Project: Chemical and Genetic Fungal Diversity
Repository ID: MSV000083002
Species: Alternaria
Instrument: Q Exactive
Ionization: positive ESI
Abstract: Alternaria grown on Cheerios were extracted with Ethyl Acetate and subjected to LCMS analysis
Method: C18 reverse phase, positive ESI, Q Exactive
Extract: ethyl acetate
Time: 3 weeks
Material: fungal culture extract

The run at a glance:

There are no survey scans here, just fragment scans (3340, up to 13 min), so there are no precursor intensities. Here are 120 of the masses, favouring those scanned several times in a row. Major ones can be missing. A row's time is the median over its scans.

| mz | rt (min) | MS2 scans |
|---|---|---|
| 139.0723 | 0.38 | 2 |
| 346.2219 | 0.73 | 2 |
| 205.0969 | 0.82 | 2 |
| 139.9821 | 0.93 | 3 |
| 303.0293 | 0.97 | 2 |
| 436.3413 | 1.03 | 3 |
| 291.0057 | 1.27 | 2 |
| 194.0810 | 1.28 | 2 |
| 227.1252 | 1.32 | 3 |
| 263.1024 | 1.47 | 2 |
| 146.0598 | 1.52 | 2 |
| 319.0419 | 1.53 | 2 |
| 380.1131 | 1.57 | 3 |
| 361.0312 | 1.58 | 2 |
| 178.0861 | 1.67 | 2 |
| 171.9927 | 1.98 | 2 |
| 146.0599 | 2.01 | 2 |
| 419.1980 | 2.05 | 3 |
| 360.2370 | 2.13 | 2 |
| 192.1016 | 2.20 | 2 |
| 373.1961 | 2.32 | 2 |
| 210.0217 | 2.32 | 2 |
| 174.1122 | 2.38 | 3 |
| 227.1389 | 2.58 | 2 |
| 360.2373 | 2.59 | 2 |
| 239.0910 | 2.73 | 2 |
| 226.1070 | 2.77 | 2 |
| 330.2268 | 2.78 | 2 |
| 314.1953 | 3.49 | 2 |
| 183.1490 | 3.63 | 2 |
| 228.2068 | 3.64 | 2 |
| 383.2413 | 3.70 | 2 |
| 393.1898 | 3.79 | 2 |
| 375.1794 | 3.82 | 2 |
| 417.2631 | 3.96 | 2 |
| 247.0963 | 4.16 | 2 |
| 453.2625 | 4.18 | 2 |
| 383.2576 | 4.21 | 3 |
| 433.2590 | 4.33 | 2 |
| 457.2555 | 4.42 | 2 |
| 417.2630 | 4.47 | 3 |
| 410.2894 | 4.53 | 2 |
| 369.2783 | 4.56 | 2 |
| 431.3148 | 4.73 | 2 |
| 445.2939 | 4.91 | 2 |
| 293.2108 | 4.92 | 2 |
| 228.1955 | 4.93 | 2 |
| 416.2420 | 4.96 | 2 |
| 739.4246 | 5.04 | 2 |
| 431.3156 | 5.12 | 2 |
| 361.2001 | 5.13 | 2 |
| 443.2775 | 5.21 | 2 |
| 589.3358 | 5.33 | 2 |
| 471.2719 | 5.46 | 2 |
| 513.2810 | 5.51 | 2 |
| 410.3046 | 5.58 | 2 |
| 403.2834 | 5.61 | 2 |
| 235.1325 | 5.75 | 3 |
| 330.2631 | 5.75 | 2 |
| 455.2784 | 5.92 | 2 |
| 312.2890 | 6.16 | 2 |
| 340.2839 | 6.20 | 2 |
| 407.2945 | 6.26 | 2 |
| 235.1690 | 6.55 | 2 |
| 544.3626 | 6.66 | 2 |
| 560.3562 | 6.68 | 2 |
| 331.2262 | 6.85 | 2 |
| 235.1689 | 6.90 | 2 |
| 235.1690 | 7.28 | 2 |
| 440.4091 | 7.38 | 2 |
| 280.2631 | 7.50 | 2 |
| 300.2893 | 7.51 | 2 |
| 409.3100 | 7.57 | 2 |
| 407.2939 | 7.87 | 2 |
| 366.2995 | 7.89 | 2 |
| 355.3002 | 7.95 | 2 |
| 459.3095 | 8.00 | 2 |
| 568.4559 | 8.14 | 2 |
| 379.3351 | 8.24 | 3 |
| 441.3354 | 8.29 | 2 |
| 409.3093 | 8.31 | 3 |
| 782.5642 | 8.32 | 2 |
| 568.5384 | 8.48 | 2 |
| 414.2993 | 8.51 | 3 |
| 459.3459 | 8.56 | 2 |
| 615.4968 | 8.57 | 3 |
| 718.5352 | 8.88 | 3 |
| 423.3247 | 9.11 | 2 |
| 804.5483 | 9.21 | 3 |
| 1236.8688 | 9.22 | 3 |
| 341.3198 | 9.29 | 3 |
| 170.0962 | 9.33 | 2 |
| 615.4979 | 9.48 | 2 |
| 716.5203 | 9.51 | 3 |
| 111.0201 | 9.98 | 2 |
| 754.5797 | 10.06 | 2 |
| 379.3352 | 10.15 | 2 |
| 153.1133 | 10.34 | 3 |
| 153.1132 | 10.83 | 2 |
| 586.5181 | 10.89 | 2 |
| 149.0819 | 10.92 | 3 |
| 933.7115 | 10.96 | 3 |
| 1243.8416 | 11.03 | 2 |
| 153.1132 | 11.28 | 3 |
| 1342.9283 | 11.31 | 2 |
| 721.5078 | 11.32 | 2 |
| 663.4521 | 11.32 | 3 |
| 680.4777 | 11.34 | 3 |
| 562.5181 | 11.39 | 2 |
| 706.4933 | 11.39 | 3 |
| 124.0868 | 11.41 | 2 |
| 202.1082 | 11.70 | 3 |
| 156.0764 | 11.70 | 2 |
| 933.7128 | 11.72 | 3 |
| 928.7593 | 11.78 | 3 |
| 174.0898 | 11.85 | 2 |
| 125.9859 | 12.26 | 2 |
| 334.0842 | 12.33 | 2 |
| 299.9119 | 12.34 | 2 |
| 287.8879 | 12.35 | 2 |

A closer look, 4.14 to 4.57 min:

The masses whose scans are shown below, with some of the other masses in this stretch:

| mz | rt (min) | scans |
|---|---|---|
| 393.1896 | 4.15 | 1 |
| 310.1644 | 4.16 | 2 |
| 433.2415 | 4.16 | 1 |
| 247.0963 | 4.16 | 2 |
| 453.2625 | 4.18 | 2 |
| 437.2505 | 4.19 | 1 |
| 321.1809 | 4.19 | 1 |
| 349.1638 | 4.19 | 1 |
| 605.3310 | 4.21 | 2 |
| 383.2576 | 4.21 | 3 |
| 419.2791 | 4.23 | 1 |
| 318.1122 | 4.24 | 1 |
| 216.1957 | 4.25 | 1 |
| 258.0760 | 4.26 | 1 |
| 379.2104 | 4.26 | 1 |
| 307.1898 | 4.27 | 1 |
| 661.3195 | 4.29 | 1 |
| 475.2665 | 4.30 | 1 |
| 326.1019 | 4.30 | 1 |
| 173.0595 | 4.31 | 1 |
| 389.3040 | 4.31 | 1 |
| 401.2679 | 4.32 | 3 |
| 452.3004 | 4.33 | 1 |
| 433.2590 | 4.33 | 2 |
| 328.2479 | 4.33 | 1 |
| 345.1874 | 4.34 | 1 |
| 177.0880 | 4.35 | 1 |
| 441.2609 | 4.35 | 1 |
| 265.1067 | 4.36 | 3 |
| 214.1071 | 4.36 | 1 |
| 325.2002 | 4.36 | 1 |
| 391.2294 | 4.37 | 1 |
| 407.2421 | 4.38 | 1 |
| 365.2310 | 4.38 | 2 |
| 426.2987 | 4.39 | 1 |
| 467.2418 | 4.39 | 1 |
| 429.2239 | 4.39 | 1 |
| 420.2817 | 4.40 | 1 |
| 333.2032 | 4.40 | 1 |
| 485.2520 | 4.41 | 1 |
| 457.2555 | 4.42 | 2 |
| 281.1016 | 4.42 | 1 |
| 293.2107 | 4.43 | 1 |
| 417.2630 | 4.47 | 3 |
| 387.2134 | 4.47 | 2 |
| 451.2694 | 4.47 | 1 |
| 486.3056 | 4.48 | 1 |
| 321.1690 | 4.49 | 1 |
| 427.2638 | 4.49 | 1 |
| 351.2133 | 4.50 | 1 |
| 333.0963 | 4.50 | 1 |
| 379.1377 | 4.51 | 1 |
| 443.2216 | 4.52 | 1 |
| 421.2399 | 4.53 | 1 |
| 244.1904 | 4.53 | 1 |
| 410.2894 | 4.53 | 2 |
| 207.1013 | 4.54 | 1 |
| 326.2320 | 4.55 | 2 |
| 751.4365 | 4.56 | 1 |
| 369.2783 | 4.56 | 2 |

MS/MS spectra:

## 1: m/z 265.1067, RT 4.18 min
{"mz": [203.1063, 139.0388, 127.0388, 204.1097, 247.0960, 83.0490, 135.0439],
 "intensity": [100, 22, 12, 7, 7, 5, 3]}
The ion is C14H17O5+. Estimated probability 1.00.
Peak assignments: 247.0960: C14H15O4+ loss of H2O | 203.1063: C13H15O2+ loss of CH2O3 | 139.0388: C7H7O3+ loss of C7H10O2 | 127.0388: C6H7O3+ loss of C8H10O2 | 83.0490: C5H7O+ loss of C9H10O4

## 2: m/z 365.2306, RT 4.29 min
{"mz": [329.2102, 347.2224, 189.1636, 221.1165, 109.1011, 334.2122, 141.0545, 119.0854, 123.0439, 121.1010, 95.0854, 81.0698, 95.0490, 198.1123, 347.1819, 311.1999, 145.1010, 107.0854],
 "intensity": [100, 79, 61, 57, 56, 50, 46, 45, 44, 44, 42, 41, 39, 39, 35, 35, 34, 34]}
Ion C21H33O5+, likely [M+H]+ of C21H32O5; structure open. Estimated probability 0.90.
Peak assignments: 347.2224: C21H31O4+ loss of H2O | 334.2122: C20H30O4+• | 329.2102: C21H29O3+ loss of 2 H2O | 311.1999: C21H27O2+ loss of 3 H2O | 221.1165: C13H17O3+ loss of C8H16O2 | 189.1636: C14H21+ loss of C7H12O5 | 145.1010: C11H13+ | 141.0545: C7H9O3+ | 123.0439: C7H7O2+ | 119.0854: C9H11+ | 109.1011: C8H13+ | 107.0854: C8H11+ | 95.0854: C7H11+ | 95.0490: C6H7O+ | 81.0698: C6H9+

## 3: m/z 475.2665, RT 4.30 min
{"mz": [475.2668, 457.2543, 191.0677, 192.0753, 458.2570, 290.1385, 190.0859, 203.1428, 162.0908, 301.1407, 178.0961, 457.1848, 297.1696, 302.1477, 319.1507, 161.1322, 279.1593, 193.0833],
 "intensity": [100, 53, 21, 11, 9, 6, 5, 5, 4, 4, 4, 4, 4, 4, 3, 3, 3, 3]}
Ion C25H40NaO7+, likely [M+Na]+ of C25H40O7; structure open. Estimated probability 0.93.
Peak assignments: 475.2668: precursor | 457.2543: C25H38NaO6+ loss of H2O | 319.1507: C16H24NaO5+ loss of C9H16O2 | 301.1407: C16H22NaO4+ loss of C9H18O3 | 297.1696: C16H25O5+ loss of C9H15NaO2 | 279.1593: C16H23O4+ loss of C9H17NaO3 | 203.1428: C14H19O+ | 193.0833: C9H14NaO3+ | 191.0677: C9H12NaO3+ | 161.1322: C12H17+

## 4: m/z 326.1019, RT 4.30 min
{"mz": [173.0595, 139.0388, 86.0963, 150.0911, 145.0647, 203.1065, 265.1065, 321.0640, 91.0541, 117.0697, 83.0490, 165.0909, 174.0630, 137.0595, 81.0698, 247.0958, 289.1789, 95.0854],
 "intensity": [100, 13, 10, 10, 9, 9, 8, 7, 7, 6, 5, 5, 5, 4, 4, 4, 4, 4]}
The ion is C18H16NO5+. Estimated probability 0.97.
Peak assignments: 173.0595: C11H9O2+ loss of C7H7NO3 | 145.0647: C10H9O+ loss of C8H7NO4 | 139.0388: C7H7O3+ loss of C11H9NO2 | 137.0595: C8H9O2+ loss of C10H7NO3 | 117.0697: C9H9+ | 91.0541: C7H7+ | 83.0490: C5H7O+ | 81.0698: C6H9+

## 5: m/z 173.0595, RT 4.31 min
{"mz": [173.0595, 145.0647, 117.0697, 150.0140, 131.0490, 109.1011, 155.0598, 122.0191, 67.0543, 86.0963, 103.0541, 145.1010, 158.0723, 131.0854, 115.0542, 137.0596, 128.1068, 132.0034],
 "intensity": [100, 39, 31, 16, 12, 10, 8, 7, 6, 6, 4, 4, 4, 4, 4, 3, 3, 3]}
Losses from the precursor: CO to 145.0647, C2H2O to 131.0490. By mass alone: 117.0697 C9H9+, 115.0542 C9H7+, 103.0541 C8H7+, 67.0543 C5H7+. No formula scored well. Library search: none.

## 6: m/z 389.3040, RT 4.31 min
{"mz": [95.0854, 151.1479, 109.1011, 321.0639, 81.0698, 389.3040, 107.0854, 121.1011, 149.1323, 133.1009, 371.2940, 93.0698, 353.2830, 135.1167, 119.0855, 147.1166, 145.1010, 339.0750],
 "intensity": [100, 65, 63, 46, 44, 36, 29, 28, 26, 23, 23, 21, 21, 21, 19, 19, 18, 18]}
Level 3: related to the [M+H-H2O]+ ion of terpestacin, CC1=CCC2(C)C(=O)C(O)=C(C(C)CO)C2CC=C(C)C(O)CCC(C)=CCC1, with +H4 (+4.0313 Da). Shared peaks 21, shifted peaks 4. That gives C25H41O3+. The formula is firmer than the structure.
Peak assignments: 389.3040: precursor | 371.2940: C25H39O2+ loss of H2O | 353.2830: C25H37O+ loss of 2 H2O | 151.1479: C11H19+ | 149.1323: C11H17+ | 147.1166: C11H15+ | 145.1010: C11H13+ | 135.1167: C10H15+ | 133.1009: C10H13+ | 119.0855: C9H11+ | 109.1011: C8H13+ | 107.0854: C8H11+ | 95.0854: C7H11+ | 93.0698: C7H9+ | 81.0698: C6H9+

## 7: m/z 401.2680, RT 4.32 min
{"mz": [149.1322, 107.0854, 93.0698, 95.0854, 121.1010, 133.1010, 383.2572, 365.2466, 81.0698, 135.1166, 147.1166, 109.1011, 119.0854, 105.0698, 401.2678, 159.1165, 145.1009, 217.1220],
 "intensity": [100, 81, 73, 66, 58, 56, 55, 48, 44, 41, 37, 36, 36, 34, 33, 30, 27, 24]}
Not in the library, but it fragments like Bufalin (CC12CCC(O)CC1CCC1C2CCC2(C)C(c3ccc(=O)oc3)CCC12O) offset by +14.0157 = +CH2. 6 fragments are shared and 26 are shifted. Ion C25H37O4+, neutral C25H36O4. Likely change: one more CH2 (methylated form or homolog). Treat the relationship as a lead only.
Peak assignments: 401.2678: precursor | 383.2572: C25H35O3+ loss of H2O | 365.2466: C25H33O2+ loss of 2 H2O | 159.1165: C12H15+ | 149.1322: C11H17+ | 147.1166: C11H15+ | 145.1009: C11H13+ | 135.1166: C10H15+ | 133.1010: C10H13+ | 119.0854: C9H11+ | 109.1011: C8H13+ | 107.0854: C8H11+ | 105.0698: C8H9+ | 95.0854: C7H11+ | 93.0698: C7H9+ | 81.0698: C6H9+

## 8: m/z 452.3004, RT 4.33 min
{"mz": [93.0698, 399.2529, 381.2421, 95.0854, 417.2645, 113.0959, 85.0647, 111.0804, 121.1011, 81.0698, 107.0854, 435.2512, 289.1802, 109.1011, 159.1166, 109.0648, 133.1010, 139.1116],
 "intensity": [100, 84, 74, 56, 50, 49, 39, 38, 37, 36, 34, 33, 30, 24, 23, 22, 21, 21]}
Ion C25H42NO6+, likely [M+NH4]+ of C25H38O6; structure open. Estimated probability 0.97.
Peak assignments: 399.2529: C25H35O4+ loss of 2 H2O + NH3 | 381.2421: C25H33O3+ | 289.1802: C18H25O3+ loss of C7H17NO3 | 159.1166: C12H15+ | 139.1116: C9H15O+ | 133.1010: C10H13+ | 113.0959: C7H13O+ | 111.0804: C7H11O+ | 109.1011: C8H13+ | 109.0648: C7H9O+ | 107.0854: C8H11+ | 95.0854: C7H11+ | 93.0698: C7H9+ | 85.0647: C5H9O+ | 81.0698: C6H9+

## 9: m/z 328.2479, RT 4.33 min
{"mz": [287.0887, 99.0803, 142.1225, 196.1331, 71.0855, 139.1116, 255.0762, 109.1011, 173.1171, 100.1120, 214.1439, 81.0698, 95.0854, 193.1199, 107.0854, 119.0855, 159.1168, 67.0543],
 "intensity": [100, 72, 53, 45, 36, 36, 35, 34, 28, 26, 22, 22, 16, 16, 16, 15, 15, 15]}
The ion is C18H34NO4+. Estimated probability 0.99.
Peak assignments: 214.1439: C11H20NO3+ loss of C7H14O | 196.1331: C11H18NO2+ loss of C7H16O2 | 173.1171: C9H17O3+ loss of C9H17NO | 159.1168: C12H15+ | 142.1225: C8H16NO+ loss of C10H18O3 | 139.1116: C9H15O+ loss of C9H19NO3 | 119.0855: C9H11+ | 109.1011: C8H13+ | 107.0854: C8H11+ | 100.1120: C6H14N+ | 99.0803: C6H11O+ | 95.0854: C7H11+ | 81.0698: C6H9+ | 71.0855: C5H11+ | 67.0543: C5H7+

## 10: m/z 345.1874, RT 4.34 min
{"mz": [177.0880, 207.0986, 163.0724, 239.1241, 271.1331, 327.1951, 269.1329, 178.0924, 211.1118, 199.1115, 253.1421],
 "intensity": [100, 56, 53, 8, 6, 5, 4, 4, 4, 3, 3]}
Tentative composition C13H25N6O5+. This ion alone may not settle the call. Estimated probability 0.89.
Peak assignments: 239.1241: C9H15N6O2+ loss of C4H10O3 | 177.0880: C7H9N6+ | 163.0724: C6H7N6+

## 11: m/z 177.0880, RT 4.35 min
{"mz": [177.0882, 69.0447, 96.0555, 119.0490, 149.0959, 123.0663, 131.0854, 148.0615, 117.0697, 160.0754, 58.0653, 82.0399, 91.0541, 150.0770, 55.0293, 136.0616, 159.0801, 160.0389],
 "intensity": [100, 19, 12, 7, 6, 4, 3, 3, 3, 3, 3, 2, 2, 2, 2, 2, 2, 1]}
Tentative composition C7H9N6+. Estimated probability 0.81.
Peak assignments: 177.0882: precursor | 150.0770: C6H8N5+ loss of HCN | 148.0615: C6H6N5+ loss of CH3N | 136.0616: C5H6N5+ loss of C2H3N | 123.0663: C5H7N4+ loss of C2H2N2 | 96.0555: C4H6N3+ loss of C3H3N3 | 82.0399: C3H4N3+ loss of C4H5N3 | 69.0447: C3H5N2+ loss of C4H4N4 | 55.0293: C2H3N2+ loss of C5H6N4

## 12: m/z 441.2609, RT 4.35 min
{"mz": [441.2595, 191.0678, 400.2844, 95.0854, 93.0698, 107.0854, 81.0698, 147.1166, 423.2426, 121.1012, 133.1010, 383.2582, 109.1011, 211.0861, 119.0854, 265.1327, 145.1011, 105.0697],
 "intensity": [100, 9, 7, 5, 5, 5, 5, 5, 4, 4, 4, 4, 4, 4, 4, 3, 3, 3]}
By mass alone: 147.1166 C11H15+, 145.1011 C11H13+, 133.1010 C10H13+, 119.0854 C9H11+, 109.1011 C8H13+, 107.0854 C8H11+, 105.0697 C8H9+, 95.0854 C7H11+, 93.0698 C7H9+, 81.0698 C6H9+. No formula scored well. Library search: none.

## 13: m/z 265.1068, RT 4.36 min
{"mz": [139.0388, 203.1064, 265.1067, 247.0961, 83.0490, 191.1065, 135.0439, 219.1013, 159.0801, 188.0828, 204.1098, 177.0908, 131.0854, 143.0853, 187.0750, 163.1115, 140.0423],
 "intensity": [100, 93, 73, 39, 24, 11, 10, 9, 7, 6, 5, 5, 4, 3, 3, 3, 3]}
The ion is C14H17O5+. Estimated probability 1.00.
Peak assignments: 265.1067: precursor | 247.0961: C14H15O4+ loss of H2O | 219.1013: C13H15O3+ loss of CH2O2 | 203.1064: C13H15O2+ loss of CH2O3 | 191.1065: C12H15O2+ loss of C2H2O3 | 177.0908: C11H13O2+ loss of C3H4O3 | 159.0801: C11H11O+ loss of C3H6O4 | 139.0388: C7H7O3+ loss of C7H10O2 | 135.0439: C8H7O2+ loss of C6H10O3 | 131.0854: C10H11+ loss of C4H6O5 | 83.0490: C5H7O+ loss of C9H10O4

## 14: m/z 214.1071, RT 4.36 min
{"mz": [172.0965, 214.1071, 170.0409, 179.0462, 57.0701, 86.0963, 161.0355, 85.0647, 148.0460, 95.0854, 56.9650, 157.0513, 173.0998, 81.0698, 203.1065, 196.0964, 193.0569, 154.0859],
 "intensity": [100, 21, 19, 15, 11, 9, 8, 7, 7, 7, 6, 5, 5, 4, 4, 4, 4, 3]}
Ion C10H16NO4+, likely [M+H]+ of C10H15NO4; structure open. Estimated probability 0.80.
Peak assignments: 214.1071: precursor | 172.0965: C8H14NO3+ loss of C2H2O | 95.0854: C7H11+ loss of C3H5NO4 | 86.0963: C5H12N+ loss of C5H4O4 | 85.0647: C5H9O+ loss of C5H7NO3 | 81.0698: C6H9+ loss of C4H7NO4 | 57.0701: C4H9+ loss of C6H7NO4

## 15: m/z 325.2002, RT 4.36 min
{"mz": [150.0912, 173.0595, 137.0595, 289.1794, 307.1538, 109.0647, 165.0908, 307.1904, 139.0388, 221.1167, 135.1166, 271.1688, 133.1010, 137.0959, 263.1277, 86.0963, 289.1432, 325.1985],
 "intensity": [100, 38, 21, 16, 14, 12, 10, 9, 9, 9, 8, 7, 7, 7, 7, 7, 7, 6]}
Tentative composition C18H29O5+. Much of the strong signal is not assigned to this ion.

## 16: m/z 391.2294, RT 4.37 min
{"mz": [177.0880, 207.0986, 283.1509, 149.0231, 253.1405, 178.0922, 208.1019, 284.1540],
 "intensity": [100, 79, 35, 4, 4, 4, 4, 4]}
Hexa(methoxymethyl)melamine, C15H30N6O6, [M+H]+, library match (level 2). SMILES COCN(COC)c1nc(N(COC)COC)nc(N(COC)COC)n1.
Peak assignments: 207.0986: C8H11N6O+ | 177.0880: C7H9N6+

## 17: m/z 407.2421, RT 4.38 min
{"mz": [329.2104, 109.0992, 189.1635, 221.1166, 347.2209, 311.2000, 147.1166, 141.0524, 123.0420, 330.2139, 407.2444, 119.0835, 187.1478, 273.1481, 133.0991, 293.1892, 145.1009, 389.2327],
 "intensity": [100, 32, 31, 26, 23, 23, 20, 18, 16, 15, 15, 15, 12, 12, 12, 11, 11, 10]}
Ion C23H35O6+, likely [M+H]+ of C23H34O6; structure open. Estimated probability 0.94. Likely class: Prenol lipids.
Peak assignments: 407.2444: precursor | 389.2327: C23H33O5+ loss of H2O | 347.2209: C21H31O4+ loss of C2H4O2 | 329.2104: C21H29O3+ loss of C2H6O3 | 311.2000: C21H27O2+ | 293.1892: C21H25O+ | 273.1481: C17H21O3+ loss of C6H14O3 | 221.1166: C13H17O3+ loss of C10H18O3 | 189.1635: C14H21+ | 187.1478: C14H19+ | 147.1166: C11H15+ | 145.1009: C11H13+

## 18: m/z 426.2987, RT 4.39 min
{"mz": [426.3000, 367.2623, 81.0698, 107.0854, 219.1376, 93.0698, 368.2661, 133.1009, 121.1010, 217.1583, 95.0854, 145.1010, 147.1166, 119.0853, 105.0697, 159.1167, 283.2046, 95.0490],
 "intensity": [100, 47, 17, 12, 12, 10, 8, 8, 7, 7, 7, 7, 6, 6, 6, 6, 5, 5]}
The ion is C27H40NO3+. Estimated probability 0.98.
Peak assignments: 426.3000: precursor | 367.2623: C25H35O2+ loss of C2H5NO | 283.2046: C20H27O+ loss of C7H13NO2 | 219.1376: C14H19O2+ | 217.1583: C15H21O+ | 159.1167: C12H15+ | 147.1166: C11H15+ | 145.1010: C11H13+ | 133.1009: C10H13+ | 119.0853: C9H11+ | 107.0854: C8H11+ | 105.0697: C8H9+ | 95.0854: C7H11+ | 95.0490: C6H7O+ | 93.0698: C7H9+ | 81.0698: C6H9+

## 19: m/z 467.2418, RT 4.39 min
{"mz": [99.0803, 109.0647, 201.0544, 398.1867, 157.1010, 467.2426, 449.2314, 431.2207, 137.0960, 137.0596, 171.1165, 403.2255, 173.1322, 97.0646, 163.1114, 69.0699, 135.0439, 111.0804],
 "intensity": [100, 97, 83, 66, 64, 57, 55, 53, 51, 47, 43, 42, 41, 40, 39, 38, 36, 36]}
Tentative composition C28H35O6+. Estimated probability 0.84.
Peak assignments: 467.2426: precursor | 449.2314: C28H33O5+ loss of H2O | 431.2207: C28H31O4+ loss of 2 H2O | 403.2255: C27H31O3+ loss of CH2O2 + H2O | 398.1867: C27H26O3+• | 201.0544: C12H9O3+ | 173.1322: C13H17+ | 171.1165: C13H15+ | 163.1114: C11H15O+ | 157.1010: C12H13+ | 137.0960: C9H13O+ | 137.0596: C8H9O2+ | 135.0439: C8H7O2+ | 111.0804: C7H11O+ | 109.0647: C7H9O+ | 99.0803: C6H11O+ | 97.0646: C6H9O+ | 69.0699: C5H9+

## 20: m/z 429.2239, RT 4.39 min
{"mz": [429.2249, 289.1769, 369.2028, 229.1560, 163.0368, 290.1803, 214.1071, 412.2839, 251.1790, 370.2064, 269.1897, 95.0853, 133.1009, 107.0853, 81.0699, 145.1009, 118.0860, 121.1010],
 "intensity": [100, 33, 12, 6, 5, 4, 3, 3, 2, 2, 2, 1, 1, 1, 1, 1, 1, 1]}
Comes out with scan 17, and the two masses fit one molecule, C23H34O6, as [M+H]+ there and [M+Na]+ here. The ion is then C23H34NaO6+.
Peak assignments: 429.2249: precursor | 369.2028: C21H30NaO4+ loss of C2H4O2 | 289.1769: C16H26NaO3+ loss of C7H8O3 | 269.1897: C19H25O+ loss of C4H9NaO5 | 251.1790: C19H23+ | 229.1560: C14H22NaO+ | 163.0368: C7H8NaO3+ | 95.0853: C7H11+

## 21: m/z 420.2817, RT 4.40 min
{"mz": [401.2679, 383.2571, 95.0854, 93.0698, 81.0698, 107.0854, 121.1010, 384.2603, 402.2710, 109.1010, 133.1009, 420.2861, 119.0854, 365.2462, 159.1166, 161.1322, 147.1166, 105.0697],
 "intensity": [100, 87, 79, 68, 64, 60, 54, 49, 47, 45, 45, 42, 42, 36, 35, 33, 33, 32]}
Tentative composition C25H39O5+. The selected precursor is its M+1 isotope peak. Estimated probability 0.53.

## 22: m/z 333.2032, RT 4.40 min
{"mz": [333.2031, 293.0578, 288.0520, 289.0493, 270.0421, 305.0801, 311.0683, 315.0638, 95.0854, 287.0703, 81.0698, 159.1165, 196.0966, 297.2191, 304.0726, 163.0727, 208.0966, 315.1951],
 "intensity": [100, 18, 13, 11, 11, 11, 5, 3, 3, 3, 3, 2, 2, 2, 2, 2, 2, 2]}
The ion is C18H30NaO4+. A better scan would help confirm this.

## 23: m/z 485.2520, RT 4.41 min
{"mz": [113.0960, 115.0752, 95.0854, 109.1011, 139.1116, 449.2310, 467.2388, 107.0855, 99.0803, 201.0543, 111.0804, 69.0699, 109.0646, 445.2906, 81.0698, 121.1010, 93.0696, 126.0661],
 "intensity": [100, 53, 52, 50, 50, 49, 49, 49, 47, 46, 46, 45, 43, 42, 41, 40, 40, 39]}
The ion is C28H37O7+. Estimated probability 0.95.
Peak assignments: 449.2310: C28H33O5+ loss of 2 H2O | 201.0543: C12H9O3+ | 139.1116: C9H15O+ | 115.0752: C6H11O2+ | 113.0960: C7H13O+ | 111.0804: C7H11O+ | 109.1011: C8H13+ | 109.0646: C7H9O+ | 107.0855: C8H11+ | 99.0803: C6H11O+ | 95.0854: C7H11+ | 93.0696: C7H9+ | 81.0698: C6H9+ | 69.0699: C5H9+

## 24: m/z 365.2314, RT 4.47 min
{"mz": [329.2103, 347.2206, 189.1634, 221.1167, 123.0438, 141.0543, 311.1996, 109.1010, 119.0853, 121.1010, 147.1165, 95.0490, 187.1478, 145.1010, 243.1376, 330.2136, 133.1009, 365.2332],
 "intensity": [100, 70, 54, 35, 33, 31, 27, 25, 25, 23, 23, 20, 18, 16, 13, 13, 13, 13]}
The ion is C21H33O5+. Estimated probability 1.00.
Peak assignments: 365.2332: precursor | 347.2206: C21H31O4+ loss of H2O | 329.2103: C21H29O3+ loss of 2 H2O | 311.1996: C21H27O2+ loss of 3 H2O | 221.1167: C13H17O3+ loss of C8H16O2 | 189.1634: C14H21+ loss of C7H12O5 | 187.1478: C14H19+ loss of C7H14O5 | 147.1165: C11H15+ | 145.1010: C11H13+ | 141.0543: C7H9O3+ | 133.1009: C10H13+ | 123.0438: C7H7O2+ | 119.0853: C9H11+ | 109.1010: C8H13+ | 95.0490: C6H7O+

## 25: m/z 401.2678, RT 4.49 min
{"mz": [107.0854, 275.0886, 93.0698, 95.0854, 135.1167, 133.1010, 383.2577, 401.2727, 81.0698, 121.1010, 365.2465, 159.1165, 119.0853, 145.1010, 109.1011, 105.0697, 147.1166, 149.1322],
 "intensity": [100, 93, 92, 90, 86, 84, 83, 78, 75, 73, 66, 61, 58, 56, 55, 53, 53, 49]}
The ion is C25H37O4+. Estimated probability 1.00.
Peak assignments: 401.2727: precursor | 383.2577: C25H35O3+ loss of H2O | 365.2465: C25H33O2+ loss of 2 H2O | 159.1165: C12H15+ | 149.1322: C11H17+ | 147.1166: C11H15+ | 145.1010: C11H13+ | 135.1167: C10H15+ | 133.1010: C10H13+ | 119.0853: C9H11+ | 109.1011: C8H13+ | 107.0854: C8H11+ | 105.0697: C8H9+ | 95.0854: C7H11+ | 93.0698: C7H9+ | 81.0698: C6H9+

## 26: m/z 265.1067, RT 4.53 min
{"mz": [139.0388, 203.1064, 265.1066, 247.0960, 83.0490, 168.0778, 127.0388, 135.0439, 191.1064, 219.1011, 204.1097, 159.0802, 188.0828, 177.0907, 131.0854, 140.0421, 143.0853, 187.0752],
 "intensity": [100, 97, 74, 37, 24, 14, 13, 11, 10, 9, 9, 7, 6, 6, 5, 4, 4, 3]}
The ion is C14H17O5+. Estimated probability 1.00.
Peak assignments: 265.1066: precursor | 247.0960: C14H15O4+ loss of H2O | 219.1011: C13H15O3+ loss of CH2O2 | 203.1064: C13H15O2+ loss of CH2O3 | 191.1064: C12H15O2+ loss of C2H2O3 | 177.0907: C11H13O2+ loss of C3H4O3 | 168.0778: C9H12O3+• | 159.0802: C11H11O+ loss of C3H6O4 | 139.0388: C7H7O3+ loss of C7H10O2 | 135.0439: C8H7O2+ loss of C6H10O3 | 131.0854: C10H11+ loss of C4H6O5 | 127.0388: C6H7O3+ loss of C8H10O2 | 83.0490: C5H7O+ loss of C9H10O4

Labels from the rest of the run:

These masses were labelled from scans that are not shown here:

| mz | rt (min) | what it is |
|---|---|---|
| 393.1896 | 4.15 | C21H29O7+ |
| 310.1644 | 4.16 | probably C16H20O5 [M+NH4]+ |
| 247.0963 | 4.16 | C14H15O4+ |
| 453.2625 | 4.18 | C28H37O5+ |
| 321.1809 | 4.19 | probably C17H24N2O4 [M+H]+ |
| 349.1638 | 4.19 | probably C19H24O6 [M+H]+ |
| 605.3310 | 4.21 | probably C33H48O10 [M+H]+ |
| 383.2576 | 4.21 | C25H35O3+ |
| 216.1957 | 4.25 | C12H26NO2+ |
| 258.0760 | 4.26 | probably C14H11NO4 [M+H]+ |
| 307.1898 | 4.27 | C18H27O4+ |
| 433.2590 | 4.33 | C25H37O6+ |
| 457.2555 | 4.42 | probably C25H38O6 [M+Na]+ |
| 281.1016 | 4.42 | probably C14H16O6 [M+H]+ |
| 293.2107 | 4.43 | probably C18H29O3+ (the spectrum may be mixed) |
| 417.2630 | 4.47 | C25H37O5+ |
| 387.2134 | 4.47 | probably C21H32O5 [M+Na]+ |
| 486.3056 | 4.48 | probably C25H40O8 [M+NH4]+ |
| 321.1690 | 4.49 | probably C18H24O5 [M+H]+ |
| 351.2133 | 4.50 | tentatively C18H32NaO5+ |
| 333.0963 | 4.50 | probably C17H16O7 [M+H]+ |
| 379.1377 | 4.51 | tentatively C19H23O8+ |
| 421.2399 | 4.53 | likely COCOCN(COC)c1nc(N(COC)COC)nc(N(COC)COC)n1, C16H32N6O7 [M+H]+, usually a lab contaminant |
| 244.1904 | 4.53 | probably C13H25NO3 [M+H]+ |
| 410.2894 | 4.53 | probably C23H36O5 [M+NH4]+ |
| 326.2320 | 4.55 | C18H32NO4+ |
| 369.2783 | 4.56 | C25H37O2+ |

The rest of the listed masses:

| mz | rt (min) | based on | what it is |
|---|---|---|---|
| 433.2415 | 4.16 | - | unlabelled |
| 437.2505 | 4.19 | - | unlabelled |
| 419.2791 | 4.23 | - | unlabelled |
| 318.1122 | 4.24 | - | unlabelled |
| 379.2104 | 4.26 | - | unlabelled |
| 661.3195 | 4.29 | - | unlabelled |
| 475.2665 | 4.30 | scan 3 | probably C25H40O7 [M+Na]+ |
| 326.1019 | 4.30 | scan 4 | C18H16NO5+ |
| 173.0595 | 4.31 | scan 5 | unlabelled |
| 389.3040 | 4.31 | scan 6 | C25H41O3+ |
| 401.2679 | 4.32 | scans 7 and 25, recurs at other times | C25H37O4+ (perhaps background, or a peak's tail) |
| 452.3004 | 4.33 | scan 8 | probably C25H38O6 [M+NH4]+ |
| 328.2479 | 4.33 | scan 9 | C18H34NO4+ |
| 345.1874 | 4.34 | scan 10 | tentatively C13H25N6O5+ |
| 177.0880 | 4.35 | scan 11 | tentatively C7H9N6+ |
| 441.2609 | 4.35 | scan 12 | unlabelled |
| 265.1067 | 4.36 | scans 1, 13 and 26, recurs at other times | C14H17O5+ (perhaps background, or a peak's tail) |
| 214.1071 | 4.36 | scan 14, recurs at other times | probably C10H15NO4 [M+H]+ (perhaps background, or a peak's tail) |
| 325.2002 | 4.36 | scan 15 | tentatively C18H29O5+ (the spectrum may be mixed) |
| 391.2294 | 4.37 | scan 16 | putatively Hexa(methoxymethyl)melamine, C15H30N6O6 [M+H]+, usually a lab contaminant |
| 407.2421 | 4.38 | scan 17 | probably C23H34O6 [M+H]+ |
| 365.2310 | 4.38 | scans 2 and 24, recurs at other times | probably C21H32O5 [M+H]+ (perhaps background, or a peak's tail) |
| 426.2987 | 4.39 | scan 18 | C27H40NO3+ |
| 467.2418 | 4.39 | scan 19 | tentatively C28H35O6+ |
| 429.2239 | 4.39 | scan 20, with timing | probably [M+Na]+ of the molecule that gives 407.2421 (C23H34O6) |
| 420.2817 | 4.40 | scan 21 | perhaps an isotope peak of C25H39O5+ |
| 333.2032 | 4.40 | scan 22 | probably C18H30NaO4+ |
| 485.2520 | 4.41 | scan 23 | C28H37O7+ |
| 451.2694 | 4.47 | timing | probably [M+H-H2O]+ of the molecule that gives 486.3056 (C25H40O8) |
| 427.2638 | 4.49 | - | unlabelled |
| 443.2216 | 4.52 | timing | probably [M+Na]+ of the molecule that gives 421.2399 (likely COCOCN(COC)c1nc(N(COC)COC)nc(N(COC)COC)n1), usually a lab contaminant |
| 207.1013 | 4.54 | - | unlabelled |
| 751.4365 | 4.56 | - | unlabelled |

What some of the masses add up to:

- At 4.38 min, 2 masses probably come from one molecule, C23H34O6: 407.2421 [M+H]+ and 429.2239 [M+Na]+.
- At 4.48 min, 2 masses probably come from one molecule, C25H40O8: 486.3056 [M+NH4]+ and 451.2694 [M+H-H2O]+.
- At 4.53 min, 2 masses probably come from one molecule, likely COCOCN(COC)c1nc(N(COC)COC)nc(N(COC)COC)n1 (C16H32N6O7), usually a lab contaminant: 421.2399 [M+H]+ and 443.2216 [M+Na]+.